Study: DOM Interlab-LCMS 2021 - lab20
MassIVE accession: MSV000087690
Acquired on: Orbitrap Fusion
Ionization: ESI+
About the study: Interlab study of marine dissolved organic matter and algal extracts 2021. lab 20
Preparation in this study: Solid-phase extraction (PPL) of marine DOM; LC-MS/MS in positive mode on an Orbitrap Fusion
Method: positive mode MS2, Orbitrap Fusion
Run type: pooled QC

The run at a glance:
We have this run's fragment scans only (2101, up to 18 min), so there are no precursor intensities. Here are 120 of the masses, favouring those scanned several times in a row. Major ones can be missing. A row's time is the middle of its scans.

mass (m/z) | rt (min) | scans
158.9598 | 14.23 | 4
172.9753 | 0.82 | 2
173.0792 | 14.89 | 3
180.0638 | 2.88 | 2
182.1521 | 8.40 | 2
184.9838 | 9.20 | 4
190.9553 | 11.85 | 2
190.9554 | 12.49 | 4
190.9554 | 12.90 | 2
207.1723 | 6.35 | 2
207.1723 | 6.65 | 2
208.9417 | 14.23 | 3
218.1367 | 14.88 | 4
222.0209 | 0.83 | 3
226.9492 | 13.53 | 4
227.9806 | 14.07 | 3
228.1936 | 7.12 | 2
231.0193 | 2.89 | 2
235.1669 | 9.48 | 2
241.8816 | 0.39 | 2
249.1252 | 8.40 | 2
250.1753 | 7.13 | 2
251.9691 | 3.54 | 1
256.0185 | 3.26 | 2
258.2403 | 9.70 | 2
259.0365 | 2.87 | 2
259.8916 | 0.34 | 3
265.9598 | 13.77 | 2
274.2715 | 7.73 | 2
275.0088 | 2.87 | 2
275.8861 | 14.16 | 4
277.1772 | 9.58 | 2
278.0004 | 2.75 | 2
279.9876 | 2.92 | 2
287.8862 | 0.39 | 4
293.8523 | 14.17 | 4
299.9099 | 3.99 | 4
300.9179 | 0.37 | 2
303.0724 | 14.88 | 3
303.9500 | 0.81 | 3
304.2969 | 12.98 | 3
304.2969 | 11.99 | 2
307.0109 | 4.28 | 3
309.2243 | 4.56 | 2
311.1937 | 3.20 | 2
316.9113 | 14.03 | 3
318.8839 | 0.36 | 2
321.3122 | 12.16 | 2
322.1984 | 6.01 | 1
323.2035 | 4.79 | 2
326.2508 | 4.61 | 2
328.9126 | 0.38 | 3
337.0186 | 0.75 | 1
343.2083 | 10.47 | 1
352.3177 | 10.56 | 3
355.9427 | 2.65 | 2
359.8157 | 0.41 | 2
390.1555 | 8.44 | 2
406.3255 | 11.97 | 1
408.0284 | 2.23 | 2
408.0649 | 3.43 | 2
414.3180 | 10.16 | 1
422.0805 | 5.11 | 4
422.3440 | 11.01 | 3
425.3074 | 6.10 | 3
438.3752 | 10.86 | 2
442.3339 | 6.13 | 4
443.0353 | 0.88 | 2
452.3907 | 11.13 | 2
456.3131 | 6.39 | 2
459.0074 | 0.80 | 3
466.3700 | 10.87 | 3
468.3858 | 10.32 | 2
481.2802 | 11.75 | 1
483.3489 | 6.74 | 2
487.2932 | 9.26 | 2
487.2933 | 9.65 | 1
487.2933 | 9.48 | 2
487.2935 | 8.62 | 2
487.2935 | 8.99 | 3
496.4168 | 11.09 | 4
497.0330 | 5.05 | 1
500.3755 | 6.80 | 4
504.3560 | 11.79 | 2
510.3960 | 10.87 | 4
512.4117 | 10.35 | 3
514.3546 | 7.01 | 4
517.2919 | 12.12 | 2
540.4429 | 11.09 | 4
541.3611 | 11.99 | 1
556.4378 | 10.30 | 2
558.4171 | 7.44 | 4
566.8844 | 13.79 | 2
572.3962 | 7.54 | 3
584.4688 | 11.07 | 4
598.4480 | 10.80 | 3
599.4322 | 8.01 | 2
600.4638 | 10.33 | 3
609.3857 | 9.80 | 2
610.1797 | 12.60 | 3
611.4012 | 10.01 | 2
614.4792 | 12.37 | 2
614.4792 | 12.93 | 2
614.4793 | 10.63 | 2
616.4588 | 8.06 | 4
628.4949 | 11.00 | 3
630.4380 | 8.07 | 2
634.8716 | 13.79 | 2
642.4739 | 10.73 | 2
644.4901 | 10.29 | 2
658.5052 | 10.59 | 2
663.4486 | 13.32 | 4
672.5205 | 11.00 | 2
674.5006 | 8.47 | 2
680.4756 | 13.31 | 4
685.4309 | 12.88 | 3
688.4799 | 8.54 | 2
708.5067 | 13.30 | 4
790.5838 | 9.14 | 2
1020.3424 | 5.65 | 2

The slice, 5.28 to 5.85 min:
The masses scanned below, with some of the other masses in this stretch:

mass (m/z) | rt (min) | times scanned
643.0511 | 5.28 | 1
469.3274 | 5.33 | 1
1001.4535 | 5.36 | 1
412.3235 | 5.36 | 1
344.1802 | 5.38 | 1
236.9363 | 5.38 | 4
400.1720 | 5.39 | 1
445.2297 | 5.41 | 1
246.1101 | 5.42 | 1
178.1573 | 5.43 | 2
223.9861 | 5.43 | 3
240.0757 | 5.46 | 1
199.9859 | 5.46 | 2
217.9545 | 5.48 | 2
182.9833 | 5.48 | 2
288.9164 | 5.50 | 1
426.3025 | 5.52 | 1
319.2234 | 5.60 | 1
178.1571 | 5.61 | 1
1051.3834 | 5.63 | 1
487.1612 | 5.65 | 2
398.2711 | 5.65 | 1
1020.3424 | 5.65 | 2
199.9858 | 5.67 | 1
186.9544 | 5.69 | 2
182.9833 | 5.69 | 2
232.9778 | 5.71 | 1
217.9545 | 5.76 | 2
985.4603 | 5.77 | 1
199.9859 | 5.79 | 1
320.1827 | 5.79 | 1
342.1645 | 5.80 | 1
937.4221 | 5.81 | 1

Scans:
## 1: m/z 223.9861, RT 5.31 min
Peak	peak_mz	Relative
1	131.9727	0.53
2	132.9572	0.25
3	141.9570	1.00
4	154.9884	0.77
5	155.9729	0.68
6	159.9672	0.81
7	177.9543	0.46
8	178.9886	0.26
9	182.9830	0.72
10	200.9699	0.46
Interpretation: Likely inorganic or metal-containing ion. Confidence 0.80.

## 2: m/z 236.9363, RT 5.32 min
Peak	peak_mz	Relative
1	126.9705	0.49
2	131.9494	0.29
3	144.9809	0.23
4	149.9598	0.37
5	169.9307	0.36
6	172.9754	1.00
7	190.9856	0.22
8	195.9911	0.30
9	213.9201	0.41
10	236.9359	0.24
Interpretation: Likely inorganic or metal-containing ion. Confidence 0.80.

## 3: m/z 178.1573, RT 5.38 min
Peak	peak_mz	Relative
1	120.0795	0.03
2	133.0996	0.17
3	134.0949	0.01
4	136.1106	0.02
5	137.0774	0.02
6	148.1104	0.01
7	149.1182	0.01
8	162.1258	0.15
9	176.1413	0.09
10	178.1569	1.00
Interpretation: Assigned ions: 162.1258 C11H16N+, 148.1104 C10H14N+, 136.1106 C9H14N+, 134.0949 C9H12N+, 133.0996 C10H13+, 120.0795 C8H10N+. Ion C12H20N+, likely [M+H]+ of C12H19N; structure open. Confidence 0.98. Class: Benzene and substituted derivatives.
Possible structures for C12H19N [M+H]+ (probability):
  2,6-Diisopropylaniline, CC(C)c1cccc(C(C)C)c1N 0.31
  none of these 0.69

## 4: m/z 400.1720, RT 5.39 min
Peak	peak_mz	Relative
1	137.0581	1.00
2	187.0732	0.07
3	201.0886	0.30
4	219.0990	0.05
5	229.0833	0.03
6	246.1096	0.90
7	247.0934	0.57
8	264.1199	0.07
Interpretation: Ion formula C22H26NO6+; adduct and structure open. Confidence 0.97.

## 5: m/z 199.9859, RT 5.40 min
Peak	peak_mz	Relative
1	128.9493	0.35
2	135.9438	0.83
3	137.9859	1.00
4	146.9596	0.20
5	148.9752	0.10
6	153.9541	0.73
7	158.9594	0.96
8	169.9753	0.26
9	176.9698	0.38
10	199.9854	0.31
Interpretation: Likely inorganic or metal-containing ion. Confidence 0.80.

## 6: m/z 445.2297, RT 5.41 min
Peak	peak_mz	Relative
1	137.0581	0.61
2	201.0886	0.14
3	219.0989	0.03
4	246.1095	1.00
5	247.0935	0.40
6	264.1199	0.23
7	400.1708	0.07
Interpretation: Fragments: 264.1199 C14H18NO4+, 247.0935 C14H15O4+, 246.1095 C14H16NO3+, 137.0581 C8H9O2+. Best ion formula, uncertain: C24H33N2O6+. Confidence 0.71.

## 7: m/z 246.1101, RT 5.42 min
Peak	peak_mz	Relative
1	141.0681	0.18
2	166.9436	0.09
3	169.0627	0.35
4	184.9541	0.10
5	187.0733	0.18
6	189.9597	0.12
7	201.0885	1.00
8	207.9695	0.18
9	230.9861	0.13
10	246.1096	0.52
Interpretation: Assigned ions: 201.0885 C13H13O2+, 187.0733 C12H11O2+, 169.0627 C12H9O+, 141.0681 C11H9+. Ion formula C14H16NO3+; adduct and structure open. Confidence 1.00.

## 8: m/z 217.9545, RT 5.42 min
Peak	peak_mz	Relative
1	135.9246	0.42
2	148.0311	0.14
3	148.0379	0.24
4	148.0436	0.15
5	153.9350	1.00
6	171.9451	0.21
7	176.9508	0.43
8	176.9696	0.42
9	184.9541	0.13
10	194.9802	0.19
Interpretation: Likely inorganic or metal-containing ion. Confidence 0.80.

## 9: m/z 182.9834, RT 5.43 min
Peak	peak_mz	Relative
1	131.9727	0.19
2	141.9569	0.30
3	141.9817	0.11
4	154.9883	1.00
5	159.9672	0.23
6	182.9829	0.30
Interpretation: Likely inorganic or metal-containing ion. Confidence 0.80.

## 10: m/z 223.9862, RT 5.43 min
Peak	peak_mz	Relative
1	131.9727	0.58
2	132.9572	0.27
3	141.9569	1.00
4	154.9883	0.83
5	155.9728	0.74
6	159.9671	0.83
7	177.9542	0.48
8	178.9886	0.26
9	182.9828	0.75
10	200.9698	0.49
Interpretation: Likely inorganic or metal-containing ion. Confidence 0.80.

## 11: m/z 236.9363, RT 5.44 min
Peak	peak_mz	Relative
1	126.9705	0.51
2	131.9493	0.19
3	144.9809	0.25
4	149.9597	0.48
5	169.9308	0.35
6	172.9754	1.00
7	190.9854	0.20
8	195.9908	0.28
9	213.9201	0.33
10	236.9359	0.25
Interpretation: Likely inorganic or metal-containing ion. Confidence 0.80.

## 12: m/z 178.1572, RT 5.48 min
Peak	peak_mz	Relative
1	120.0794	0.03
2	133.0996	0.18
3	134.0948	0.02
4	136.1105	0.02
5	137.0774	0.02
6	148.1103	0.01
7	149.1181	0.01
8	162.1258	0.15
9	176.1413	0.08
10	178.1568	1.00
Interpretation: Fragment formulas: 162.1258 C11H16N+, 136.1105 C9H14N+, 133.0996 C10H13+, 120.0794 C8H10N+. Ion C12H20N+, likely [M+H]+ of C12H19N; structure open. Confidence 0.98. Class: Benzene and substituted derivatives.
Possible structures for C12H19N [M+H]+ (probability):
  2,6-Diisopropylaniline, CC(C)c1cccc(C(C)C)c1N 0.31
  none of these 0.69

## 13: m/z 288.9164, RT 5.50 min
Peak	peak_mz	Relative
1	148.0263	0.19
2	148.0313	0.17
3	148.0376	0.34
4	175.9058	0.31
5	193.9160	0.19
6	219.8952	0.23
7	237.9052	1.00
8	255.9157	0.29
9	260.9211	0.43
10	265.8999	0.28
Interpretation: Likely inorganic or metal-containing ion. Confidence 0.80.

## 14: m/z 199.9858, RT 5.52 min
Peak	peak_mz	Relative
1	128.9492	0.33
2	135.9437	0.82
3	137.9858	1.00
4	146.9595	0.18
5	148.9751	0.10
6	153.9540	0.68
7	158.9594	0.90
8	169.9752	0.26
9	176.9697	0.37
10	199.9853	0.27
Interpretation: Likely inorganic or metal-containing ion. Confidence 0.80.

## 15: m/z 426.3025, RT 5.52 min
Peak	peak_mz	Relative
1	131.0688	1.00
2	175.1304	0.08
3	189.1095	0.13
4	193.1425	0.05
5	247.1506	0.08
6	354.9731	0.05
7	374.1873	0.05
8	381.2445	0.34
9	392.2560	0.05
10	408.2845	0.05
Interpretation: Neutral losses: C2H7N to 381.2445. Tentative formulas, best first: C20H44NO8+, score 0.66. Under C20H44NO8+: peaks explained: 381.2445 C18H37O8+, 189.1095 C9H17O4+, 175.1304 C9H19O3+, 131.0688 C6H11O3+. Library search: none.

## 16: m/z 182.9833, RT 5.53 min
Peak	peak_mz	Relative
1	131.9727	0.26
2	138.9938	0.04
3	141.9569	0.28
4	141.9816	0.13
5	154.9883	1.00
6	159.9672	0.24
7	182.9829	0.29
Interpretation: Likely inorganic or metal-containing ion. Confidence 0.80.

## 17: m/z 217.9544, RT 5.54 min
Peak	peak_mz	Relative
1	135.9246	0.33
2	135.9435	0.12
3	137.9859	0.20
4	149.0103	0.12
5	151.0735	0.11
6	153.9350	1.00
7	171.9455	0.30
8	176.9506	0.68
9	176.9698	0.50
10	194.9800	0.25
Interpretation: Likely inorganic or metal-containing ion. Confidence 0.80.

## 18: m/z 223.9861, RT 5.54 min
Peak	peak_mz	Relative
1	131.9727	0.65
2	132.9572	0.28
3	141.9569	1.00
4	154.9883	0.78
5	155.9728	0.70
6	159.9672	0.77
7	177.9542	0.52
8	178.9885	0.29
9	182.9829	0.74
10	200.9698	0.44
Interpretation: Likely inorganic or metal-containing ion. Confidence 0.80.

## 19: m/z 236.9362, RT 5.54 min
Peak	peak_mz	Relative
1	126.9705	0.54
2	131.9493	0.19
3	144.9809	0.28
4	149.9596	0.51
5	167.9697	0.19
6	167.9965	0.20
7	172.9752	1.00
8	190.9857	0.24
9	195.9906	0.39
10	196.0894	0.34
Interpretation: Likely inorganic or metal-containing ion. Confidence 0.80.

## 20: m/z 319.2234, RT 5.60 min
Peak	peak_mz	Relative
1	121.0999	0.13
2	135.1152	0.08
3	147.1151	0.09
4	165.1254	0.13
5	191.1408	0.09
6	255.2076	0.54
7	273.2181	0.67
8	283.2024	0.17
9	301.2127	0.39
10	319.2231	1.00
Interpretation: Assigned ions: 301.2127 C20H29O2+, 273.2181 C19H29O+, 255.2076 C19H27+. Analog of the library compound (C=CC1(C)CC(O)C2(CCC3C(C)(C(=O)O)CCCC3(C)C2=O)C1); mass difference -15.9949, -O. Ion C20H31O3+, neutral C20H30O3. The formula is firmer than the structure.

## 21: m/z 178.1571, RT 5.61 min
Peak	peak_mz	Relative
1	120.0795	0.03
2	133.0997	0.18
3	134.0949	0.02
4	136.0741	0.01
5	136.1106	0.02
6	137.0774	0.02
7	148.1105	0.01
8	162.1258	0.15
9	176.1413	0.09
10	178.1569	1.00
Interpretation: Assigned ions: 162.1258 C11H16N+, 133.0997 C10H13+. Ion C12H20N+, likely [M+H]+ of C12H19N; structure open. Confidence 0.98. Class: Benzene and substituted derivatives.
Possible structures for C12H19N [M+H]+ (probability):
  2,6-Diisopropylaniline, CC(C)c1cccc(C(C)C)c1N 0.31
  none of these 0.69

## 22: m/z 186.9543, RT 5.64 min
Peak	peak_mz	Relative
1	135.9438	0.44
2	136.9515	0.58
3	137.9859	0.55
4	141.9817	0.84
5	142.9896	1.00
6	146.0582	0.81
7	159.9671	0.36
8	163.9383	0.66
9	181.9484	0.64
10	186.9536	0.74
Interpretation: Likely inorganic or metal-containing ion. Confidence 0.80.

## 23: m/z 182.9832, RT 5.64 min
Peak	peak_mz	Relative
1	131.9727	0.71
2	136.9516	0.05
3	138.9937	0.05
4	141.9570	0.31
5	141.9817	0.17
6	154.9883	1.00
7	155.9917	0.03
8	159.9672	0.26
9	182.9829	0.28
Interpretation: Likely inorganic or metal-containing ion. Confidence 0.80.

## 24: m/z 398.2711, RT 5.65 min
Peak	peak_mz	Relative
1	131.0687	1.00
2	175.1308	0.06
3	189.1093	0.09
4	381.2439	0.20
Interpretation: Assigned ions: 381.2439 C18H37O8+, 189.1093 C9H17O4+, 175.1308 C9H19O3+, 131.0687 C6H11O3+. Ion C18H40NO8+, likely [M+NH4]+ of C18H36O8; structure open. Confidence 0.93. Class: Organooxygen compounds.
Possible structures for C18H36O8 [M+NH4]+ (probability):
  CC(O)COC(C)COC(C)COC(C)COC(C)COC(C)C(=O)O (in silico) 0.14
  CC(O)COC(C)COC(C)COC(C)C(=O)OC(C)COC(C)CO 0.05
  none of these 0.81

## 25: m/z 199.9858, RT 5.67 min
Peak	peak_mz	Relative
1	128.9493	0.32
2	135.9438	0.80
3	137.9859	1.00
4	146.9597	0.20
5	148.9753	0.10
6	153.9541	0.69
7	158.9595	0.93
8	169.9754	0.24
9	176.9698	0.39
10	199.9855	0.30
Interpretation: Likely inorganic or metal-containing ion. Confidence 0.80.

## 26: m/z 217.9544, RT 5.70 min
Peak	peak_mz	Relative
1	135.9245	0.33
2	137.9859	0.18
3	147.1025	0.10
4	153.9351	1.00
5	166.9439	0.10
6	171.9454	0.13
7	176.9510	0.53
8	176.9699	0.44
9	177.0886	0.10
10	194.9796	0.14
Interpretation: Likely inorganic or metal-containing ion. Confidence 0.80.

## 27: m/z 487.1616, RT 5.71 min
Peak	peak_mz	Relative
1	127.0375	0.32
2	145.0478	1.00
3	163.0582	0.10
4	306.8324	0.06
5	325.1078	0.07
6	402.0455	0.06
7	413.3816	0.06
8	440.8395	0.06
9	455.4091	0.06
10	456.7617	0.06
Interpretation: Peaks explained: 145.0478 C6H9O4+, 127.0375 C6H7O3+. Ion C18H31O15+, likely [M+H]+ of C18H30O15; structure open. Confidence 0.89. Class: Organooxygen compounds.

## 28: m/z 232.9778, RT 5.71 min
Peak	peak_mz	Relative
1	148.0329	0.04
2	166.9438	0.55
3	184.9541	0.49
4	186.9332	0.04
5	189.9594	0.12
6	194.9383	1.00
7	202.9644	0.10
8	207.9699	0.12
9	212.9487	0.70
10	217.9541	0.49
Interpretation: Likely inorganic or metal-containing ion. Confidence 0.80.

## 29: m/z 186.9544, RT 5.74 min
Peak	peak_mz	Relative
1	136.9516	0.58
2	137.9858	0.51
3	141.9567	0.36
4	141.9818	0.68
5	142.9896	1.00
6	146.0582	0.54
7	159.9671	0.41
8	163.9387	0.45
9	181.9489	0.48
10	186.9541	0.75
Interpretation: Likely inorganic or metal-containing ion. Confidence 0.80.

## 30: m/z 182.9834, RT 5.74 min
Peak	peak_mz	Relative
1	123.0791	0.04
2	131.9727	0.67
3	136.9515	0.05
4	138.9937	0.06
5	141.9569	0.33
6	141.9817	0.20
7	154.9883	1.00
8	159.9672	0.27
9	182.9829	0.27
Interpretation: Likely inorganic or metal-containing ion. Confidence 0.80.

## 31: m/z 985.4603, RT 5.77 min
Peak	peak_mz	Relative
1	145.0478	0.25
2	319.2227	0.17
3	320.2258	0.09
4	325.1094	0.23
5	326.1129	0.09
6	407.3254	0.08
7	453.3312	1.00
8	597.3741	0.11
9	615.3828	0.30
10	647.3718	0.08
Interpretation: No confident formula. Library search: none.

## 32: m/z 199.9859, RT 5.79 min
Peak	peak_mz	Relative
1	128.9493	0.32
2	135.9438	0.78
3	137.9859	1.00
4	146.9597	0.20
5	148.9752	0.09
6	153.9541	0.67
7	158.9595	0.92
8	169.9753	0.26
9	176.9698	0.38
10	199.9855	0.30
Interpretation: Likely inorganic or metal-containing ion. Confidence 0.80.

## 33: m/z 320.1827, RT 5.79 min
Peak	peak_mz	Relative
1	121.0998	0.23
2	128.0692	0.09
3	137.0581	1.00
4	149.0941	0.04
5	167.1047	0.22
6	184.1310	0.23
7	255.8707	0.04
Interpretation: Assigned product ions: 184.1310 C10H18NO2+, 137.0581 C8H9O2+, 121.0998 C9H13+. Ion formula C18H26NO4+; adduct and structure open. Confidence 1.00. Class: Phenols.

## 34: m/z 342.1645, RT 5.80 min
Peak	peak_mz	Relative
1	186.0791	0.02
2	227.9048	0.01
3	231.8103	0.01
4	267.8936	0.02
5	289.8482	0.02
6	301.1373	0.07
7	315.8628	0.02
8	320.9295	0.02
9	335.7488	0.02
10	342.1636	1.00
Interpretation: Ion formula C18H25NNaO4+; adduct and structure open. This ion alone may not settle the call.

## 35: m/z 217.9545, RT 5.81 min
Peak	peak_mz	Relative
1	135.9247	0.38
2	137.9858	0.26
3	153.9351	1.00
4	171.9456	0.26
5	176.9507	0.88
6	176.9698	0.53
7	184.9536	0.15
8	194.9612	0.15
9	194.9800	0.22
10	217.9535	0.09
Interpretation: Likely inorganic or metal-containing ion. Confidence 0.80.

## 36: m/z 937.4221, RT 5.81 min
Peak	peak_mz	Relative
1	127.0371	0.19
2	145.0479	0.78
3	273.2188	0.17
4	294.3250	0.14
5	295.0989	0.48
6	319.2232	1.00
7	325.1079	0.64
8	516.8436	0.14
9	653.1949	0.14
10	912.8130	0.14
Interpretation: No confident formula. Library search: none.

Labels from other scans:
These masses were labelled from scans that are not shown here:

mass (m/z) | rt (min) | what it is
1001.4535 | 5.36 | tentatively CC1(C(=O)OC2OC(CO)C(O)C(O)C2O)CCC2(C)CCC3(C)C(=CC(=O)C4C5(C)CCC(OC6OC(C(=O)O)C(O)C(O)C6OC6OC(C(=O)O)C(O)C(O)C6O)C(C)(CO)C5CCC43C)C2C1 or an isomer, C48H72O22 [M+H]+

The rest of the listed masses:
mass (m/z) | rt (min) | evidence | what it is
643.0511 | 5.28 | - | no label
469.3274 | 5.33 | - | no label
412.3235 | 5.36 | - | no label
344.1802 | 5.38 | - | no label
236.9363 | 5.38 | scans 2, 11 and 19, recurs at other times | probably an inorganic or metal-containing ion (perhaps background, or a peak's tail)
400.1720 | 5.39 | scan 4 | C22H26NO6+
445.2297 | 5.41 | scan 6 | tentatively C24H33N2O6+
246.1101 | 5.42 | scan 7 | C14H16NO3+
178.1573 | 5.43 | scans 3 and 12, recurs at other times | probably C12H19N [M+H]+ (perhaps background, or a peak's tail)
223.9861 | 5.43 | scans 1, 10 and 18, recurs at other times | probably an inorganic or metal-containing ion (perhaps background, or a peak's tail)
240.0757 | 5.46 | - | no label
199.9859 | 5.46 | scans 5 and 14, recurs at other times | probably an inorganic or metal-containing ion (perhaps background, or a peak's tail)
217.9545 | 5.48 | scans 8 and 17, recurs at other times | probably an inorganic or metal-containing ion (perhaps background, or a peak's tail)
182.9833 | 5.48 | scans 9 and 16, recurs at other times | probably an inorganic or metal-containing ion (perhaps background, or a peak's tail)
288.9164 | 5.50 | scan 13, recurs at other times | probably an inorganic or metal-containing ion (perhaps background, or a peak's tail)
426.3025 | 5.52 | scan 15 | no label
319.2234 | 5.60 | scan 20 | C20H31O3+
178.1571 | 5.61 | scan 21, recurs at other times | probably C12H19N [M+H]+ (perhaps background, or a peak's tail)
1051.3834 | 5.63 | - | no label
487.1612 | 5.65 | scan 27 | probably C18H30O15 [M+H]+
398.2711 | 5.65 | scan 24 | probably C18H36O8 [M+NH4]+
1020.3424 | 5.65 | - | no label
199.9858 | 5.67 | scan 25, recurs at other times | probably an inorganic or metal-containing ion (perhaps background, or a peak's tail)
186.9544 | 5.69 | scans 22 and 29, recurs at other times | probably an inorganic or metal-containing ion (perhaps background, or a peak's tail)
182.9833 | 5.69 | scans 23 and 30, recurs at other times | probably an inorganic or metal-containing ion (perhaps background, or a peak's tail)
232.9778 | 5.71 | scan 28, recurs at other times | probably an inorganic or metal-containing ion (perhaps background, or a peak's tail)
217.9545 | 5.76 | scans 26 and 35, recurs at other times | probably an inorganic or metal-containing ion (perhaps background, or a peak's tail)
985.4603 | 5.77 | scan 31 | no label
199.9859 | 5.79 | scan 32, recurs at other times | probably an inorganic or metal-containing ion (perhaps background, or a peak's tail)
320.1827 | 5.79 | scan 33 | C18H26NO4+
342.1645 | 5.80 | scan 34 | probably C18H25NNaO4+
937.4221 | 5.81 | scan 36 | no label